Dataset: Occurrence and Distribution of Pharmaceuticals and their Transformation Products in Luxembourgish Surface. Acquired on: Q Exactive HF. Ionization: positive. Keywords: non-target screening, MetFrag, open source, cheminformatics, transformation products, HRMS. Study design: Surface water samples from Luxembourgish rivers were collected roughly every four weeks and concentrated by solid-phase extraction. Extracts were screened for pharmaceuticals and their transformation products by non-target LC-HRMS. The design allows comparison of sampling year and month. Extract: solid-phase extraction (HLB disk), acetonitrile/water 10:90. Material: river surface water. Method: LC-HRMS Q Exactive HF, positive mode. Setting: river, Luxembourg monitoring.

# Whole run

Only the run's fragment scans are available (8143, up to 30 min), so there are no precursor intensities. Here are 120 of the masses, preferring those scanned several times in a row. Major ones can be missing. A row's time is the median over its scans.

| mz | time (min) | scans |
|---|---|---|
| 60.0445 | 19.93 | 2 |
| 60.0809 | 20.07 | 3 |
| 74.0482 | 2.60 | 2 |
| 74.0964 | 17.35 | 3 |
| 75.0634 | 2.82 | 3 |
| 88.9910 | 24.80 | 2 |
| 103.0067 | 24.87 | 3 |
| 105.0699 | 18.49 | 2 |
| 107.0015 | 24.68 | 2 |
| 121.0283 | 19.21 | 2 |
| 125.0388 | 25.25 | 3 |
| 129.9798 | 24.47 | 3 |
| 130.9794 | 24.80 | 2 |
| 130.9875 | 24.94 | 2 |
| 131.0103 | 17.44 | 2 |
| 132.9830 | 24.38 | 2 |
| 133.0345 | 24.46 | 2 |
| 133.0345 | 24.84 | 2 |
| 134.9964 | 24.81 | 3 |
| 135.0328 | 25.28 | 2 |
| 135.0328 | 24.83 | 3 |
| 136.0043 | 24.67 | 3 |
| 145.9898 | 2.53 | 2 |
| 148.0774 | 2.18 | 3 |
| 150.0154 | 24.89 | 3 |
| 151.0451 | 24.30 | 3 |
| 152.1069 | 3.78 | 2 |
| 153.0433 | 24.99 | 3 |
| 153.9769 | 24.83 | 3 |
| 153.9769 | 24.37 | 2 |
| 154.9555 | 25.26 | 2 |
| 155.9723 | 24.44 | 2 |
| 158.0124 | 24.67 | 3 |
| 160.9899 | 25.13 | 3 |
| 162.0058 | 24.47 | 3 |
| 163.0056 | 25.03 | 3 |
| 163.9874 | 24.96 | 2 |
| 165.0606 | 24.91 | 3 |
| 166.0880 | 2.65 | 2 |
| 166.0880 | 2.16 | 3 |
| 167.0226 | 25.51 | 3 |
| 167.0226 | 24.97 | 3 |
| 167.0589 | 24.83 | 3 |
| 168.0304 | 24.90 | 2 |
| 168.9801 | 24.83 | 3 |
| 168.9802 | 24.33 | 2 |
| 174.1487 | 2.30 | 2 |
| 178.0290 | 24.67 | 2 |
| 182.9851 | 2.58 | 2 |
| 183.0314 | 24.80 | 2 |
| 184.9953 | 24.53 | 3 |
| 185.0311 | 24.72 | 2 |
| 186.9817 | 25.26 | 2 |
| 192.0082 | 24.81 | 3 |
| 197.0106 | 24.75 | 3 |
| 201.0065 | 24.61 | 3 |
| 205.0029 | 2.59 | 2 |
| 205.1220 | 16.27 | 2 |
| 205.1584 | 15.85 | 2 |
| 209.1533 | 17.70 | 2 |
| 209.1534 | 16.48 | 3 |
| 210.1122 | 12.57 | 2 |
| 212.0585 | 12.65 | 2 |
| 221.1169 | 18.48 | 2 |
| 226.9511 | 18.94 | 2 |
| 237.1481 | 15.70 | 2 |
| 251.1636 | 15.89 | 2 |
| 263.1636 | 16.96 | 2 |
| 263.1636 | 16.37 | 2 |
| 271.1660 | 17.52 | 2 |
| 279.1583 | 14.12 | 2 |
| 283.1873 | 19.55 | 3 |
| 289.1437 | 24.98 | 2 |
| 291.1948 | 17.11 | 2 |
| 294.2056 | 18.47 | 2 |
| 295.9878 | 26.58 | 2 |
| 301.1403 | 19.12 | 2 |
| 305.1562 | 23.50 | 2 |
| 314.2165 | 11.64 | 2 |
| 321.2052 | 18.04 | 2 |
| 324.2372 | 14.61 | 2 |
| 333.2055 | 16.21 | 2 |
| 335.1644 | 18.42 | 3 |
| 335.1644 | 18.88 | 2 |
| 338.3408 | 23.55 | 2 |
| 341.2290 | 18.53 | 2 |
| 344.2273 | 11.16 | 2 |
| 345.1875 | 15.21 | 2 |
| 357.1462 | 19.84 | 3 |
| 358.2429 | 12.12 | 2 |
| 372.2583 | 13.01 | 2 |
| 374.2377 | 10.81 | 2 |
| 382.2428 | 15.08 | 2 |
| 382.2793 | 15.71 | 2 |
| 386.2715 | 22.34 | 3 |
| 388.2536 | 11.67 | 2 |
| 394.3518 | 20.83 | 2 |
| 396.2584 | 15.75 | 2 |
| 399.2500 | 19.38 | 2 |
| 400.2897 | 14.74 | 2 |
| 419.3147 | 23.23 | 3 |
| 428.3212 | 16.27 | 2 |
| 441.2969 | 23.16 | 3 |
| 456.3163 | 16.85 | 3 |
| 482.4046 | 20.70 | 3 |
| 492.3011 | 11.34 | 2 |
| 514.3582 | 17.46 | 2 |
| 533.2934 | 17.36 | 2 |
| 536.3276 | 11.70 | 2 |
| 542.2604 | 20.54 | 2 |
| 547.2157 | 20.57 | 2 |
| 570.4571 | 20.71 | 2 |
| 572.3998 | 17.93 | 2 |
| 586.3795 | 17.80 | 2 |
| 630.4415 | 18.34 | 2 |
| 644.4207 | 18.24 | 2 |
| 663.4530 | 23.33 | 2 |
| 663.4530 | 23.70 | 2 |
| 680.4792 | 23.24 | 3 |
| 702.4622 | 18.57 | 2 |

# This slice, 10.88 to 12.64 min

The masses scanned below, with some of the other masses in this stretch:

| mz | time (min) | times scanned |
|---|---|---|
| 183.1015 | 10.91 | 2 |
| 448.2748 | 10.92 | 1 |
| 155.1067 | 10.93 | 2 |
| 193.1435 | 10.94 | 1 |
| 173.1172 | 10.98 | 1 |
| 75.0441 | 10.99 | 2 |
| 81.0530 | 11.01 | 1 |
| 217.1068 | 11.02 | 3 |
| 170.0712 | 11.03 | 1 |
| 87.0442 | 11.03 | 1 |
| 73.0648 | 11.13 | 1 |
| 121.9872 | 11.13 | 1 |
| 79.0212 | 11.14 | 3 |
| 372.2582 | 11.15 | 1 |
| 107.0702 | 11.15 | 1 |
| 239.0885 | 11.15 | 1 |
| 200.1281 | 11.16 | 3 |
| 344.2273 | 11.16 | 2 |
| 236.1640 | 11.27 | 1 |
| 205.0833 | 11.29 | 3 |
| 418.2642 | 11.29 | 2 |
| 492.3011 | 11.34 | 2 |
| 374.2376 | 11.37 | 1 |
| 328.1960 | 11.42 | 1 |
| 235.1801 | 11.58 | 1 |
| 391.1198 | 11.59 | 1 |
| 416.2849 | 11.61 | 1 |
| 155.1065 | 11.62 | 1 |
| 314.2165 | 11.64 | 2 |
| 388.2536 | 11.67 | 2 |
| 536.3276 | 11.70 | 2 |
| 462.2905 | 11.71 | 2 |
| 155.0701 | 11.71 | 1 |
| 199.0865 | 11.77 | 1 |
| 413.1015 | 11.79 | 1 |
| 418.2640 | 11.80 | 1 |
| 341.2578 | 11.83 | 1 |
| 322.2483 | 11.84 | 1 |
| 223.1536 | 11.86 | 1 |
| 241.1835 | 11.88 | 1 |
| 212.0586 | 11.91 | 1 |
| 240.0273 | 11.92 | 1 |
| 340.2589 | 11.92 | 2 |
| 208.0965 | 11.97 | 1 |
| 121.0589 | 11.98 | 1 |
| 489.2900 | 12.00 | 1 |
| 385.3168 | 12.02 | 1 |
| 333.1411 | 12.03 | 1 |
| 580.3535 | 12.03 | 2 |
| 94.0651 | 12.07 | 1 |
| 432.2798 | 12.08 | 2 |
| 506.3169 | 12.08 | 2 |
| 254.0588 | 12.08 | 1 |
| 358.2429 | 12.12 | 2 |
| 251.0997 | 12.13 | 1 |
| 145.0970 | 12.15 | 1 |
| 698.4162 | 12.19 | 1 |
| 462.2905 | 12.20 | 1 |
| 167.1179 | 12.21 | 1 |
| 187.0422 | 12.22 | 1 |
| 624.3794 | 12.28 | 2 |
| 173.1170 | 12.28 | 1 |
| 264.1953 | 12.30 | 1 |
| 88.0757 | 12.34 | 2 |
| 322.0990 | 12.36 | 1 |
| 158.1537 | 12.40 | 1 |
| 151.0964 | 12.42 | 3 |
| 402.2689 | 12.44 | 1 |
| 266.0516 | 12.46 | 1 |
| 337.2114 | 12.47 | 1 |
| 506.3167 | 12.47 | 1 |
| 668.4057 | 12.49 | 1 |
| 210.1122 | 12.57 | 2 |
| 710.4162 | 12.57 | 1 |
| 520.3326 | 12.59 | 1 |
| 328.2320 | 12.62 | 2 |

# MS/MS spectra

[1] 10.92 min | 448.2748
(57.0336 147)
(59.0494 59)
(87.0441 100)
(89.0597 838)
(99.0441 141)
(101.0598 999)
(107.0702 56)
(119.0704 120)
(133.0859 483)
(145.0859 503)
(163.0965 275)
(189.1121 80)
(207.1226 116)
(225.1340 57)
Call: C18H42NO11+; most likely C18H38O11 as [M+NH4]+. No structure assigned. Class: Organooxygen compounds.
Annotated peaks: 225.1340 C9H21O6+; 207.1226 C9H19O5+; 189.1121 C9H17O4+; 163.0965 C7H15O4+; 145.0859 C7H13O3+; 133.0859 C6H13O3+; 119.0704 C5H11O3+; 107.0702 C4H11O3+; 101.0598 C5H9O2+; 99.0441 C5H7O2+; 89.0597 C4H9O2+; 87.0441 C4H7O2+; 59.0494 C3H7O+; 57.0336 C3H5O+

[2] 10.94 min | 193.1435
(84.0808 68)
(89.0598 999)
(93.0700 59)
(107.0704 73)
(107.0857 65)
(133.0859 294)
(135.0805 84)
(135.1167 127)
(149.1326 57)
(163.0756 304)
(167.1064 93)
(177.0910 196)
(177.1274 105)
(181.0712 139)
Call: C9H21O4+; most likely C9H20O4 as [M+H]+. No structure assigned.
Annotated peaks: 133.0859 C6H13O3+ loss of C3H8O; 107.0857 C8H11+; 107.0704 C4H11O3+ loss of C5H10O; 93.0700 C7H9+; 89.0598 C4H9O2+

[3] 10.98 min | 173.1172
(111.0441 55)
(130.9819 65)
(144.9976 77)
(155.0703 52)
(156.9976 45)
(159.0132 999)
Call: Tentative composition C9H17O3+. Another ion of the same compound would help confirm this. Much of the strong signal is not assigned to this ion.

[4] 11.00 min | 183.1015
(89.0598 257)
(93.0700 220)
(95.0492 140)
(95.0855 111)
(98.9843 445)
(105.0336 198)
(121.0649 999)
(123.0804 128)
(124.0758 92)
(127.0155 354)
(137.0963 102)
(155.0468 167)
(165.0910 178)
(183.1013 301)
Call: C10H15O3+; most likely C10H14O3 as [M+H]+. No structure assigned.
Candidates for C10H14O3 [M+H]+, with the chance of each: 0.22 2-(2-phenoxyethoxy)ethanol, OCCOCCOc1ccccc1; 0.78 not listed
Annotated peaks: 183.1013 C10H15O3+ (precursor); 165.0910 C10H13O2+ loss of H2O; 137.0963 C9H13O+ loss of CH2O2; 123.0804 C8H11O+ loss of C2H4O2; 121.0649 C8H9O+ loss of C2H6O2; 105.0336 C7H5O+; 95.0855 C7H11+ loss of C3H4O3; 95.0492 C6H7O+ loss of C4H8O2; 93.0700 C7H9+ loss of C3H6O3; 89.0598 C4H9O2+ loss of C6H6O

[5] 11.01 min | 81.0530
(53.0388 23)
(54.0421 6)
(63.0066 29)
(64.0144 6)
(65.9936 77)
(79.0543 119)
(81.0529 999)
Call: Tentative composition C5H6N+. The selected precursor is its M+1 isotope peak.

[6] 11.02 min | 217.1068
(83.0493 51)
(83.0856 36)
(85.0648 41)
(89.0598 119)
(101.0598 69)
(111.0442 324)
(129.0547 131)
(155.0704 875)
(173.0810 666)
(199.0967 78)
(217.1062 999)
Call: [M+H]+ of C10H16O5; a weak lead is Lactone G (AA-DEG), O=C1CCCCC(=O)OCCOCCO1 or something close to it.
Candidates for C10H16O5 [M+H]+, with the chance of each: 0.47 Lactone G (AA-DEG), O=C1CCCCC(=O)OCCOCCO1; 0.53 not listed
Annotated peaks: 217.1062 C10H17O5+ (precursor); 199.0967 C10H15O4+ loss of H2O; 173.0810 C8H13O4+ loss of C2H4O; 155.0704 C8H11O3+ loss of C2H6O2; 129.0547 C6H9O3+ loss of C4H8O2; 111.0442 C6H7O2+; 101.0598 C5H9O2+; 89.0598 C4H9O2+; 85.0648 C5H9O+; 83.0856 C6H11+; 83.0493 C5H7O+

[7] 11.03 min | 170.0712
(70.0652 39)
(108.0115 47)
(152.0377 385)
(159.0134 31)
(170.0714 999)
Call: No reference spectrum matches. Formula candidates: C10H8N3+, score 0.91. Top candidate: [M+H]+ of C10H7N3.

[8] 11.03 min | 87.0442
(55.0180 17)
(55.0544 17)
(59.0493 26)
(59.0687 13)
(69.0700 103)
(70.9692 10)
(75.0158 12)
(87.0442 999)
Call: Composition C4H7O2+; not identified further. This scan alone may not settle the call.

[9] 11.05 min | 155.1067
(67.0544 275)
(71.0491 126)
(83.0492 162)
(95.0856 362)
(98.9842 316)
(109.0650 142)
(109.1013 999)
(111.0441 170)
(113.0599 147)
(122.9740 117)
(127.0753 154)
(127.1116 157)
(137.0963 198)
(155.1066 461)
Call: C9H15O2+; most likely C9H14O2 as [M+H]+. No structure assigned.
Annotated peaks: 155.1066 C9H15O2+ (precursor); 137.0963 C9H13O+ loss of H2O; 127.1116 C8H15O+ loss of CO; 127.0753 C7H11O2+ loss of C2H4; 113.0599 C6H9O2+ loss of C3H6; 111.0441 C6H7O2+ loss of C3H8; 109.1013 C8H13+ loss of CH2O2; 109.0650 C7H9O+ loss of C2H6O; 95.0856 C7H11+ loss of C2H4O2; 83.0492 C5H7O+ loss of C4H8O; 71.0491 C4H7O+ loss of C5H8O; 67.0544 C5H7+ loss of C4H8O2

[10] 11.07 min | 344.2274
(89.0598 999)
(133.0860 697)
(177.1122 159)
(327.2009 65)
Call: [M+NH4]+ of C14H30O8, probably heptaethylene glycol, OCCOCCOCCOCCOCCOCCOCCO. Class: Organooxygen compounds.
Candidates for C14H30O8 [M+NH4]+, with the chance of each: 0.80 heptaethylene glycol, OCCOCCOCCOCCOCCOCCOCCO; 0.20 not listed
Annotated peaks: 327.2009 C14H31O8+ loss of NH3; 177.1122 C8H17O4+ (*CCOCCOCCOCCO); 133.0860 C6H13O3+ (*CCOCCOCCO); 89.0598 C4H9O2+ (*CCOCCO)

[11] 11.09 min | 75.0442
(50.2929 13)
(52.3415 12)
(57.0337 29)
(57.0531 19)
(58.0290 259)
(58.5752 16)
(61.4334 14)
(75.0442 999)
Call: C3H7O2+; most likely C3H6O2 as [M+H]+. No structure assigned.

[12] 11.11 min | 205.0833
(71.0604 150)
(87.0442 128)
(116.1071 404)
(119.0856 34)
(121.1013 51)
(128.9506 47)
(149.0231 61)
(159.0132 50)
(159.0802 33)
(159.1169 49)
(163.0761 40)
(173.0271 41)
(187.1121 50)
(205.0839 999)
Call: Composition C10H14NaO3+; not identified further. Another ion of the same compound would help confirm this.

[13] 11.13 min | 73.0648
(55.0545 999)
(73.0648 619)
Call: C4H9O+; most likely C4H8O as [M+H]+. No structure assigned. Class: Organooxygen compounds.
Candidates for C4H8O [M+H]+, with the chance of each: 0.47 Butanone, CCC(C)=O; 0.11 2-methylpropanal, CC(C)C=O; 0.42 not listed
Annotated peaks: 73.0648 C4H9O+ (precursor); 55.0545 C4H7+ loss of H2O

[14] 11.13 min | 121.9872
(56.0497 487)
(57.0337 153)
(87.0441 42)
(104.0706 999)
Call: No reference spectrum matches. No formula scored well.

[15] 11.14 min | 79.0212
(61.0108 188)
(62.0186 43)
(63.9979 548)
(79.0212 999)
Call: Dimethyl sulfoxide, C[S+](C)[O-]; C2H6OS, [M+H]+. No standard was run.
Candidates for C2H6OS [M+H]+, with the chance of each: 0.90 Dimethyl sulfoxide, C[S+](C)[O-]; 0.10 not listed
Annotated peaks: 79.0212 C2H7OS+ (precursor); 61.0108 C2H5S+ loss of H2O

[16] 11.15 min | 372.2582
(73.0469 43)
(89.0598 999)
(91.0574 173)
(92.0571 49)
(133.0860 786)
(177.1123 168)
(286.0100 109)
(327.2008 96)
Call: C16H38NO8+; most likely C16H34O8 as [M+NH4]+. No structure assigned. Class: Organooxygen compounds.
Annotated peaks: 327.2008 C14H31O8+ loss of C2H7N; 177.1123 C8H17O4+; 133.0860 C6H13O3+; 89.0598 C4H9O2+

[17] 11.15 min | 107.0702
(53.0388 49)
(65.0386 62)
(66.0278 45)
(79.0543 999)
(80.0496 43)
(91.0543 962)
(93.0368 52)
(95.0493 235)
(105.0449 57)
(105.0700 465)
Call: Composition C4H11O3+; not identified further. This scan alone may not settle the call.

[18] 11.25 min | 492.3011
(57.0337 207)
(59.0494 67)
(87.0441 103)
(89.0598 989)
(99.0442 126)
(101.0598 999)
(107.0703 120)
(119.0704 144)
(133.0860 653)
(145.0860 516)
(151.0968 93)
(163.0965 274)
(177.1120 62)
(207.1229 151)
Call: C20H46NO12+; most likely C20H42O12 as [M+NH4]+. No structure assigned.
Candidates for C20H42O12 [M+NH4]+, with the chance of each: 0.14 OCCOCCOCCOCC(O)COCCOCC(O)COCCOCCOCCO (in silico); 0.86 not listed
Annotated peaks: 207.1229 C9H19O5+; 177.1120 C8H17O4+; 163.0965 C7H15O4+; 151.0968 C6H15O4+; 145.0860 C7H13O3+; 133.0860 C6H13O3+; 119.0704 C5H11O3+; 107.0703 C4H11O3+; 101.0598 C5H9O2+; 99.0442 C5H7O2+; 89.0598 C4H9O2+; 87.0441 C4H7O2+; 59.0494 C3H7O+; 57.0337 C3H5O+

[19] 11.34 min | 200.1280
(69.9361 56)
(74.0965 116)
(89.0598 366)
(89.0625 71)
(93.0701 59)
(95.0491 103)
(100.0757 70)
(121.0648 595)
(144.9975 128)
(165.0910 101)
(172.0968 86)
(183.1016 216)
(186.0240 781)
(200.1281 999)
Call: Composition C10H18NO3+; not identified further. Class: Phenol ethers.
Annotated peaks: 200.1281 C10H18NO3+ (precursor); 183.1016 C10H15O3+ loss of NH3; 172.0968 C8H14NO3+ loss of C2H4; 165.0910 C10H13O2+ loss of H2O + NH3; 121.0648 C8H9O+; 95.0491 C6H7O+; 93.0701 C7H9+; 89.0598 C4H9O2+

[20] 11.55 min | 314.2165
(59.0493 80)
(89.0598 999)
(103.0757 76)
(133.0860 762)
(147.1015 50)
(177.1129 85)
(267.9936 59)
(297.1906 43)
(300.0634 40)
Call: C13H32NO7+; most likely C13H28O7 as [M+NH4]+. No structure assigned. Class: Organooxygen compounds.
Annotated peaks: 297.1906 C13H29O7+ loss of NH3; 147.1015 C7H15O3+; 133.0860 C6H13O3+; 103.0757 C5H11O2+; 89.0598 C4H9O2+; 59.0493 C3H7O+

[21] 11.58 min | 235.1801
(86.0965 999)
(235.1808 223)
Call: C14H23N2O+; most likely C14H22N2O as [M+H]+. No structure assigned.
Annotated peaks: 235.1808 C14H23N2O+ (precursor); 86.0965 C5H12N+

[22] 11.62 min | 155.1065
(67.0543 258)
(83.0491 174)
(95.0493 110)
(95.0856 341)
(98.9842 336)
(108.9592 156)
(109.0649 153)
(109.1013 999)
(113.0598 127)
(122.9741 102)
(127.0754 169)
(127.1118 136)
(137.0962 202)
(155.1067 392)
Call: C9H15O2+; most likely C9H14O2 as [M+H]+. No structure assigned.
Annotated peaks: 155.1067 C9H15O2+ (precursor); 137.0962 C9H13O+ loss of H2O; 127.1118 C8H15O+ loss of CO; 127.0754 C7H11O2+ loss of C2H4; 113.0598 C6H9O2+ loss of C3H6; 109.1013 C8H13+ loss of CH2O2; 109.0649 C7H9O+ loss of C2H6O; 95.0856 C7H11+ loss of C2H4O2; 95.0493 C6H7O+ loss of C3H8O; 83.0491 C5H7O+ loss of C4H8O; 67.0543 C5H7+ loss of C4H8O2

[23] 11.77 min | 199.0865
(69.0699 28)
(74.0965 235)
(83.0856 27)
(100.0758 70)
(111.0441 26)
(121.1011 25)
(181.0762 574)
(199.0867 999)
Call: C12H11N2O+; most likely C12H10N2O as [M+H]+. No structure assigned.
Candidates for C12H10N2O [M+H]+, with the chance of each: 0.18 OCc1nccc2c1[nH]c1ccccc12; 0.09 9H-pyrido[3,4-b]indol-3-ylmethanol, OCc1cc2c(cn1)[nH]c1ccccc12; 0.73 not listed
Annotated peaks: 199.0867 C12H11N2O+ (precursor); 181.0762 C12H9N2+ loss of H2O

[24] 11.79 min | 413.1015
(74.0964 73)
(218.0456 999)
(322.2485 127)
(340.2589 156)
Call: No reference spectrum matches. Formula candidates: C17H21N2O8S+, score 0.35. Small ions: 74.0964 C4H12N+.

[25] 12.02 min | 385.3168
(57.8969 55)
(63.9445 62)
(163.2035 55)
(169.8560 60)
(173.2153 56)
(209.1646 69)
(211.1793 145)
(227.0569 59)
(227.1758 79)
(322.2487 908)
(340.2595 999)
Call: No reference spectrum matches. Formula candidates: C20H41N4O3+, score 0.38. Mass differences fit C2H7N to 340.2595.

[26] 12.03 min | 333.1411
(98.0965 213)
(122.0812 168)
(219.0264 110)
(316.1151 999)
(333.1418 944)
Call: [M+H]+ of C15H19F3N2O3; best candidate, uncertain: Flecainide meta-O-dealkylated, O=C(NCC1CCCCN1)c1cc(O)ccc1OCC(F)(F)F. Class: Benzene and substituted derivatives.
Candidates for C15H19F3N2O3 [M+H]+, with the chance of each: 0.68 Flecainide meta-O-dealkylated, O=C(NCC1CCCCN1)c1cc(O)ccc1OCC(F)(F)F; 0.32 not listed
Annotated peaks: 333.1418 C15H20F3N2O3+ (precursor); 316.1151 C15H17F3NO3+ loss of NH3; 219.0264 C9H6F3O3+; 122.0812 C4H12NO3+; 98.0965 C6H12N+

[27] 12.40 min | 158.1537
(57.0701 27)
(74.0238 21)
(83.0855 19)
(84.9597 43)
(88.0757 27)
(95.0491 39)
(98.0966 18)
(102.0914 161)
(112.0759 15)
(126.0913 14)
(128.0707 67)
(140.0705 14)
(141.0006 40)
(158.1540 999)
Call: C9H20NO+; most likely C9H19NO as [M+H]+. No structure assigned.
Annotated peaks: 158.1540 C9H20NO+ (precursor); 102.0914 C5H12NO+ loss of C4H8; 98.0966 C6H12N+ loss of C3H8O; 88.0757 C4H10NO+ loss of C5H10; 83.0855 C6H11+ loss of C3H9NO; 57.0701 C4H9+

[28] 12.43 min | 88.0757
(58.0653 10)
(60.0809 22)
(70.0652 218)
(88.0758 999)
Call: C4H10NO+; most likely C4H9NO as [M+H]+. No structure assigned.
Candidates for C4H9NO [M+H]+, with the chance of each: 0.04 2-methylazetidin-2-ol, CC1(O)CCN1; 0.04 3-aminobut-3-en-2-ol, C=C(N)C(C)O; 0.03 1-imino-2-methylpropan-2-ol, CC(C)(O)C=N; 0.89 not listed
Annotated peaks: 88.0758 C4H10NO+ (precursor); 70.0652 C4H8N+ loss of H2O; 60.0809 C3H10N+ loss of CO; 58.0653 C3H8N+ loss of CH2O

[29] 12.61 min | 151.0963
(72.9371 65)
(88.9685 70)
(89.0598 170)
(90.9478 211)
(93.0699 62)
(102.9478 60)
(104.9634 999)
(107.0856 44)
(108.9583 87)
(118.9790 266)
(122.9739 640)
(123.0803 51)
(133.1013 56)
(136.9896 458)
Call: C6H15O4+; most likely C6H14O4 as [M+H]+. No structure assigned. Much of the strong signal is not assigned to this ion.

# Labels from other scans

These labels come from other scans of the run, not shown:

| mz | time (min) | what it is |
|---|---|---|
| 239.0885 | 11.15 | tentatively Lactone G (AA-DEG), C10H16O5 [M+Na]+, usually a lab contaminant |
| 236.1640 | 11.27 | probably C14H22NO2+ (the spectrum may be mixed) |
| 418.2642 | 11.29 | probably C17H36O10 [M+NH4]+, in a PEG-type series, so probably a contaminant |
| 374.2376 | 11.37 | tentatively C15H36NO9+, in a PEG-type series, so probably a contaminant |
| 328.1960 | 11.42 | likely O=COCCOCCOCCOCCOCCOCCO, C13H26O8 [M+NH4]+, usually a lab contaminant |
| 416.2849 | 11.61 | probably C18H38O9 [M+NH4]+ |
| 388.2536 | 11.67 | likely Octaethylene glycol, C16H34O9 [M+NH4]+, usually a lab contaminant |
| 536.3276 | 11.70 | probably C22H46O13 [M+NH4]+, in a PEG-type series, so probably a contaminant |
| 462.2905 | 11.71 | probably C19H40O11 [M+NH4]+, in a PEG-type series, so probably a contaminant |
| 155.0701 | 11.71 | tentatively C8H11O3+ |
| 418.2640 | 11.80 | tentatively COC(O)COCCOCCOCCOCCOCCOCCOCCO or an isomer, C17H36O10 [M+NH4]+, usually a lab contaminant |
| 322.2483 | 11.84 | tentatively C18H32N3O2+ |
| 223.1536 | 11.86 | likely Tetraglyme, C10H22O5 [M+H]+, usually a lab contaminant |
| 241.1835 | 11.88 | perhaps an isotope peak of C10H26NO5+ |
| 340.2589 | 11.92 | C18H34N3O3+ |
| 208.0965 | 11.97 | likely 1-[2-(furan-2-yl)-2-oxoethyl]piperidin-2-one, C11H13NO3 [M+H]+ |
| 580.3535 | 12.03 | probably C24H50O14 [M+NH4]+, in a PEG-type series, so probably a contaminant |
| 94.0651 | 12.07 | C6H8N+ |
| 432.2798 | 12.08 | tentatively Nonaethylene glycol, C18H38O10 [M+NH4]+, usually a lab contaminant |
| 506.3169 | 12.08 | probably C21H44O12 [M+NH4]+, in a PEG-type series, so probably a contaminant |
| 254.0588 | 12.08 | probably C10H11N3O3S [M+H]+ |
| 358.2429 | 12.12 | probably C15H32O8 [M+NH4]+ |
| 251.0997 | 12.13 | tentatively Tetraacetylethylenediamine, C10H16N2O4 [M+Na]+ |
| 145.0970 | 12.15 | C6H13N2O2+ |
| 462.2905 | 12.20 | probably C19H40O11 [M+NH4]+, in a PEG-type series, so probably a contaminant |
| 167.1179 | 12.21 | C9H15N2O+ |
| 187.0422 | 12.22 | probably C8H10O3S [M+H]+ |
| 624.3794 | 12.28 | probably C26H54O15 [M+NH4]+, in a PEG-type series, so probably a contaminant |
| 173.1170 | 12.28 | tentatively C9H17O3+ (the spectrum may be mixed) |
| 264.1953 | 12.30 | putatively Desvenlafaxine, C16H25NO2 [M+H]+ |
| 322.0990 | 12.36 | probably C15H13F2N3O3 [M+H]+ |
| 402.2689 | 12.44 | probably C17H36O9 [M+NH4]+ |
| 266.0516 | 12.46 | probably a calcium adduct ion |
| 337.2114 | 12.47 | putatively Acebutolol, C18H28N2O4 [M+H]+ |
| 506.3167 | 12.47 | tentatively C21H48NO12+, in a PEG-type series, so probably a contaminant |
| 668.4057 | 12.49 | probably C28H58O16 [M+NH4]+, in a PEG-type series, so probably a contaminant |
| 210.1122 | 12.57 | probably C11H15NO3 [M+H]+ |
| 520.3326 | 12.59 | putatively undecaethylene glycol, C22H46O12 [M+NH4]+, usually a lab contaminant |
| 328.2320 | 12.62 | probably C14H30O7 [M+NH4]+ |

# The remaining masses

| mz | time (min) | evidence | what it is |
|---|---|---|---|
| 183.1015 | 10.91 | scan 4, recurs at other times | probably C10H14O3 [M+H]+ (perhaps background, or a peak's tail) |
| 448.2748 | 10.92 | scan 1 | probably C18H38O11 [M+NH4]+, in a PEG-type series, so probably a contaminant |
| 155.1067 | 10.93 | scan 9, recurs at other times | probably C9H14O2 [M+H]+ (perhaps background, or a peak's tail) |
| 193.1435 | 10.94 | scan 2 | probably C9H20O4 [M+H]+ |
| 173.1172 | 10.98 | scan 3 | tentatively C9H17O3+ (the spectrum may be mixed) |
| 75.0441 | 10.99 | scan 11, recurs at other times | probably C3H6O2 [M+H]+ (perhaps background, or a peak's tail) |
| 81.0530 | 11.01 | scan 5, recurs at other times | perhaps an isotope peak of C5H6N+ (perhaps background, or a peak's tail) |
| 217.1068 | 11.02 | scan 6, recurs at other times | tentatively Lactone G (AA-DEG) or an isomer, C10H16O5 [M+H]+, usually a lab contaminant (perhaps background, or a peak's tail) |
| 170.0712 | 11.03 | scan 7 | unlabelled |
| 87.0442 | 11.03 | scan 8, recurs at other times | probably C4H7O2+ (perhaps background, or a peak's tail) |
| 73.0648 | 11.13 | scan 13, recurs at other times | probably C4H8O [M+H]+ (perhaps background, or a peak's tail) |
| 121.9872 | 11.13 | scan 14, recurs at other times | unlabelled (perhaps background, or a peak's tail) |
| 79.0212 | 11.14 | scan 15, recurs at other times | Dimethyl sulfoxide, C2H6OS [M+H]+, usually a lab contaminant (perhaps background, or a peak's tail) |
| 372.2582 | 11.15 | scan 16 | probably C16H34O8 [M+NH4]+ |
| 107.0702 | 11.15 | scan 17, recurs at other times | probably C4H11O3+ (perhaps background, or a peak's tail) |
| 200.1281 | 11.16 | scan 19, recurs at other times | C10H18NO3+ (perhaps background, or a peak's tail) |
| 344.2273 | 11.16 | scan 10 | likely heptaethylene glycol, C14H30O8 [M+NH4]+, usually a lab contaminant |
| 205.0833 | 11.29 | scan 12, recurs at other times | probably C10H14NaO3+ (perhaps background, or a peak's tail) |
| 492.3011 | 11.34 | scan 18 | probably C20H42O12 [M+NH4]+, in a PEG-type series, so probably a contaminant |
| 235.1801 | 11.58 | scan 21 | probably C14H22N2O [M+H]+ |
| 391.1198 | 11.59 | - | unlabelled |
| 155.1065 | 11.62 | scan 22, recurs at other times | probably C9H14O2 [M+H]+ (perhaps background, or a peak's tail) |
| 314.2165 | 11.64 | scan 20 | probably C13H28O7 [M+NH4]+ |
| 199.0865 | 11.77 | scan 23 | probably C12H10N2O [M+H]+ |
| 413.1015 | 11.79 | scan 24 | unlabelled |
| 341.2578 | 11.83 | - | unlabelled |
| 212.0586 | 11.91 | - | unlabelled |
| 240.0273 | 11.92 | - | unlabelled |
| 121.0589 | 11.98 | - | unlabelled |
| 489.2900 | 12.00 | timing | probably [M+H]+ of the molecule that gives 506.3169 (C21H44O12), in a PEG-type series, so probably a contaminant |
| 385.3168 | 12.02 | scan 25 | unlabelled |
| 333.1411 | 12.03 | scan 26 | tentatively Flecainide meta-O-dealkylated, C15H19F3N2O3 [M+H]+ |
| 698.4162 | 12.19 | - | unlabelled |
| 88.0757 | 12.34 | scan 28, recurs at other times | probably C4H9NO [M+H]+ (perhaps background, or a peak's tail) |
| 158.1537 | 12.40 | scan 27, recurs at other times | probably C9H19NO [M+H]+ (perhaps background, or a peak's tail) |
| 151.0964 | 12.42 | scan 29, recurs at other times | probably C6H14O4 [M+H]+ (the spectrum may be mixed) (perhaps background, or a peak's tail) |
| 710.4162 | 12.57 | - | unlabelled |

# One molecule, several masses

- At 12.08 min, 2 masses probably come from one molecule, C21H44O12, in a PEG-type series, so probably a contaminant: 506.3169 [M+NH4]+ and 489.2900 [M+H]+.